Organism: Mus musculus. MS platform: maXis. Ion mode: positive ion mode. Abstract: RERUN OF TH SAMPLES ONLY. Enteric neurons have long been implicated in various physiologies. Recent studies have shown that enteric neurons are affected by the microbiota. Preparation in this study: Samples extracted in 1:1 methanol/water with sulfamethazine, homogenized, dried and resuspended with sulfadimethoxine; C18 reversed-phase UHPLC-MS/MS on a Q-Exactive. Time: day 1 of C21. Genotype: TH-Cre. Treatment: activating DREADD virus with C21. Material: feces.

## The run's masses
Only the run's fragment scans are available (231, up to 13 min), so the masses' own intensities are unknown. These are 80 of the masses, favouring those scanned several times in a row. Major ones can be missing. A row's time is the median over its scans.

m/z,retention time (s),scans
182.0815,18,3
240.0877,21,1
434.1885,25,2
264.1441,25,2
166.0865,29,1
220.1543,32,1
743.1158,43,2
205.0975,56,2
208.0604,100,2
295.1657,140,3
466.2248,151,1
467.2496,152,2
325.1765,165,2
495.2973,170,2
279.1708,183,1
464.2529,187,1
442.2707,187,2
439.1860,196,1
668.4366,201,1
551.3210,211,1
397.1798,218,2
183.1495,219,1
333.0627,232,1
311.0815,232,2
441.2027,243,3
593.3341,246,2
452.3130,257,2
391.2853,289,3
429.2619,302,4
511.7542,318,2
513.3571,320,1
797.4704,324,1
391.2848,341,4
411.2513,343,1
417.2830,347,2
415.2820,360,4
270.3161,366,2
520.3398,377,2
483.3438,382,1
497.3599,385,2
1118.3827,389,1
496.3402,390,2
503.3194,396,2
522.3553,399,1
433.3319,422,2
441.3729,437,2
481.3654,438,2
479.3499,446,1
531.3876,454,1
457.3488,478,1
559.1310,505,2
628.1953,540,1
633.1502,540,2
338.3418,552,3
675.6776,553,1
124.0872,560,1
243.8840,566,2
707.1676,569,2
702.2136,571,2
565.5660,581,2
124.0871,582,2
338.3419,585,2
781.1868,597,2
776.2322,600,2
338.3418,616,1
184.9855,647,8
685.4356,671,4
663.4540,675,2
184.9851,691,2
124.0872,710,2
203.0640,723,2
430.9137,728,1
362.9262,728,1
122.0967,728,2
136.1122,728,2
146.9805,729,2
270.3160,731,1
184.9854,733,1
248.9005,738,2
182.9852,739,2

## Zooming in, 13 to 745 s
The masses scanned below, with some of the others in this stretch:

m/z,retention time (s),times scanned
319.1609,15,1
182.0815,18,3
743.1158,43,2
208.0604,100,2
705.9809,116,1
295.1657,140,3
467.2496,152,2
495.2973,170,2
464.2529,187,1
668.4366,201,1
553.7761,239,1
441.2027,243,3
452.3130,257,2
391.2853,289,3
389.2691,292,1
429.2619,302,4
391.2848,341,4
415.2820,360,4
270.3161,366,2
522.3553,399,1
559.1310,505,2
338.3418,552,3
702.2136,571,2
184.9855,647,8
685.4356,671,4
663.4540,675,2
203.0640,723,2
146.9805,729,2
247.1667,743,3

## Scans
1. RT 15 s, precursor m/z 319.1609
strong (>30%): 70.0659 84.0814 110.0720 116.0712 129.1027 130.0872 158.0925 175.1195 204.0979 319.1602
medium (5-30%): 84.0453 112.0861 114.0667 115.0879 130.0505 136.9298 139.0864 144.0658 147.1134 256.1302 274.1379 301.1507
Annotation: Formula C12H22N4O6 ([M+H]+), rings plus double bonds: 4. No structure assigned.
Peak assignments:
319.1602 = C12H23N4O6+ (precursor)
301.1507 = C12H21N4O5+
256.1302 = C11H18N3O4+
204.0979 = C7H14N3O4+
175.1195 = C6H15N4O2+
158.0925 = C6H12N3O2+
147.1134 = C6H15N2O2+
144.0658 = C6H10NO3+
139.0864 = C7H11N2O+
130.0872 = C6H12NO2+
130.0505 = C5H8NO3+
129.1027 = C6H13N2O+
116.0712 = C5H10NO2+
114.0667 = C4H8N3O+
110.0720 = C5H8N3+
84.0814 = C5H10N+
84.0453 = C4H6NO+
70.0659 = C4H8N+

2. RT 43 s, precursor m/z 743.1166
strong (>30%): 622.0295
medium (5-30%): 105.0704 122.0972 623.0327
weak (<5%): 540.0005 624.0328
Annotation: By mass alone: 122.0972 C8H12N+, 105.0704 C8H9+. Formula: undetermined. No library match.

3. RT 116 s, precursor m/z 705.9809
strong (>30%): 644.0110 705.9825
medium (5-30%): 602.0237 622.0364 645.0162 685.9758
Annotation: Formula: undetermined. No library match.

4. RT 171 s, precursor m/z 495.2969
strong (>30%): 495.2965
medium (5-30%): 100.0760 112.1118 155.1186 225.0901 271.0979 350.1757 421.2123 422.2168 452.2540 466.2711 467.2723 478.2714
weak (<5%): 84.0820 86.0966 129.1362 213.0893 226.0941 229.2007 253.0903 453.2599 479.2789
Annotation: C28H39N4O4+; most likely C28H38N4O4 as [M+H]+. No structure assigned.
Ranked candidates for C28H38N4O4 [M+H]+:
O=C1CC2NCCCNCCCCN(CCCN1)C(=O)CCc1ccc(O)c(c1)Oc1ccc2cc1 (in silico), p=14%
O=C1CC2NCCCNCCCCN(CCCN1)C(=O)C(Cc1ccc(O)cc1)c1cc2ccc1O (in silico), p=3%
other, p=83%
Peak assignments:
495.2965 = C28H39N4O4+ (precursor)
479.2789 = C28H37N3O4+•
478.2714 = C28H36N3O4+
466.2711 = C27H36N3O4+
452.2540 = C26H34N3O4+
421.2123 = C25H29N2O4+
350.1757 = C22H24NO3+
253.0903 = C19H11N+•
225.0901 = C13H11N3O+•
213.0893 = C12H11N3O+•
155.1186 = C8H15N2O+
112.1118 = C7H14N+
100.0760 = C5H10NO+
86.0966 = C5H12N+
84.0820 = C5H10N+

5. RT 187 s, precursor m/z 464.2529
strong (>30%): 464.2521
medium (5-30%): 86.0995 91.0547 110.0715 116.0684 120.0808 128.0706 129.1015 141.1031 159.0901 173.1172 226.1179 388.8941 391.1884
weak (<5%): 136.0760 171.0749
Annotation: C25H35N3NaO4+; most likely C25H35N3O4 as [M+Na]+. No structure assigned. Class: Phenols. This ion alone may not settle the call.
Peak assignments:
464.2521 = C25H35N3NaO4+ (precursor)
391.1884 = C23H28NaO4+
173.1172 = C9H17O3+
171.0749 = C5H12N2NaO3+
159.0901 = C8H12N2Na+
141.1031 = C7H13N2O+
136.0760 = C8H10NO+
128.0706 = C6H10NO2+
120.0808 = C8H10N+
110.0715 = C5H8N3+
91.0547 = C7H7+

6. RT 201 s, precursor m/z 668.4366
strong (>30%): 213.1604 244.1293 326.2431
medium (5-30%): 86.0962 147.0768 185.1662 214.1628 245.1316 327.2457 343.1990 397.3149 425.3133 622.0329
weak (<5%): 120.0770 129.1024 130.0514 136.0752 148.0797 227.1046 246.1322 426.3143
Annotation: C32H58N7O8+; most likely C32H57N7O8 as [M+H]+. No structure assigned.
Peak assignments:
397.3149 = C16H41N6O5+
343.1990 = C15H27N4O5+
244.1293 = C10H18N3O4+
227.1046 = C11H11N6+
213.1604 = C11H21N2O2+
185.1662 = C10H21N2O+
147.0768 = C5H11N2O3+
136.0752 = C8H10NO+
129.1024 = C6H13N2O+
120.0770 = C3H10N3O2+
86.0962 = C5H12N+

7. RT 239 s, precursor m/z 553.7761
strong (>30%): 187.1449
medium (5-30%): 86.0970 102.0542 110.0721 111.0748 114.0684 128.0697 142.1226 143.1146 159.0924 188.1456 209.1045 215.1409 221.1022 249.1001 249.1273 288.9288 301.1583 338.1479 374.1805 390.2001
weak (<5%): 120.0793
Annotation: By mass alone: 159.0924 C10H11N2+, 86.0970 C5H12N+. Formula: undetermined. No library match.

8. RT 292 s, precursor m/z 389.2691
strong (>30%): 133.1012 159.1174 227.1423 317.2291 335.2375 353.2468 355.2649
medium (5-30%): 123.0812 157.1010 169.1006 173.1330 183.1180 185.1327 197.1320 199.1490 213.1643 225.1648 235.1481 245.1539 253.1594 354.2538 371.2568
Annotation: The ion is C24H37O4+. Class: Steroids and steroid derivatives.
Peak assignments:
353.2468 = C24H33O2+
335.2375 = C24H31O+
245.1539 = C16H21O2+
227.1423 = C16H19O+
225.1648 = C17H21+
213.1643 = C16H21+
199.1490 = C15H19+
197.1320 = C15H17+
185.1327 = C14H17+
183.1180 = C14H15+
173.1330 = C13H17+
169.1006 = C13H13+
159.1174 = C12H15+
157.1010 = C12H13+
133.1012 = C10H13+
123.0812 = C8H11O+

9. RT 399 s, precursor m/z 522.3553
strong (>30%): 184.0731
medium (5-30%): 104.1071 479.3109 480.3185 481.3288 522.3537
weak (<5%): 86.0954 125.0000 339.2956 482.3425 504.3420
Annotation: Lipid: LPC 18:1 (C26H52NO7P, [M+H]+). The chain is known only by its carbons and double bonds.
Peak assignments:
522.3537 = C26H53NO7P+ (precursor)
481.3288 = C24H50O7P+
184.0731 = C5H15NO4P+
125.0000 = C2H6O4P+
104.1071 = C5H14NO+

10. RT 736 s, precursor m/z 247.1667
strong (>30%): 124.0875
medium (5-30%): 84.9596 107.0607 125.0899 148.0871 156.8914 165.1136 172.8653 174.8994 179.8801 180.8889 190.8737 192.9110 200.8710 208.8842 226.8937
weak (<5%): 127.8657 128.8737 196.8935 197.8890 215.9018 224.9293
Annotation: The ion is C12H19N6+.
Peak assignments:
165.1136 = C8H13N4+
148.0871 = C8H10N3+
124.0875 = C6H10N3+
107.0607 = C6H7N2+

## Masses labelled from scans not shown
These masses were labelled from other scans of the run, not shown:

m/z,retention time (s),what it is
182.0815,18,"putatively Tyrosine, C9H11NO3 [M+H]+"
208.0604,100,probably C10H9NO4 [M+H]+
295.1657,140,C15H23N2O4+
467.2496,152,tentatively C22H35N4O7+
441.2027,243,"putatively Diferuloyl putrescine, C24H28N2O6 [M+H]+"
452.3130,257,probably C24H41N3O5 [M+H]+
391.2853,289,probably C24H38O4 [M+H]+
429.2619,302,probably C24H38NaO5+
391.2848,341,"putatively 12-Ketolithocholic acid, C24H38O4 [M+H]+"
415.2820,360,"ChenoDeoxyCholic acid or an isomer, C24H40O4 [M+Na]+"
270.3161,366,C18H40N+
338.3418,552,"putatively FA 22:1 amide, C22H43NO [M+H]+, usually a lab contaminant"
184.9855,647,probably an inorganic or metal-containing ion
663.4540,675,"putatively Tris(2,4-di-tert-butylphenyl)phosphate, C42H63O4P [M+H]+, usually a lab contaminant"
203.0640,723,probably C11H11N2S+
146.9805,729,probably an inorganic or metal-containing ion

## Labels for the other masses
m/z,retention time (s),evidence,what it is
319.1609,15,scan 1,probably C12H22N4O6 [M+H]+
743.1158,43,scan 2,not assigned
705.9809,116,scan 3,not assigned
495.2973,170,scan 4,probably C28H38N4O4 [M+H]+
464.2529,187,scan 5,probably C25H35N3O4 [M+Na]+
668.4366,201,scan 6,probably C32H57N7O8 [M+H]+
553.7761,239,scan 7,not assigned
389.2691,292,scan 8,C24H37O4+
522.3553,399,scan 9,"LPC 18:1, C26H52NO7P [M+H]+"
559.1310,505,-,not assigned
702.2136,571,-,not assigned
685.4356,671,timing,"probably [M+Na]+ of the molecule that gives 663.4540 (putatively Tris(2,4-di-tert-butylphenyl)phosphate), usually a lab contaminant"
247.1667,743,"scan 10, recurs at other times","C12H19N6+ (perhaps background, or a peak's tail)"

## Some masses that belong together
- At 675 s, 2 masses probably come from one molecule, putatively Tris(2,4-di-tert-butylphenyl)phosphate (C42H63O4P), usually a lab contaminant: 663.4540 [M+H]+ and 685.4356 [M+Na]+.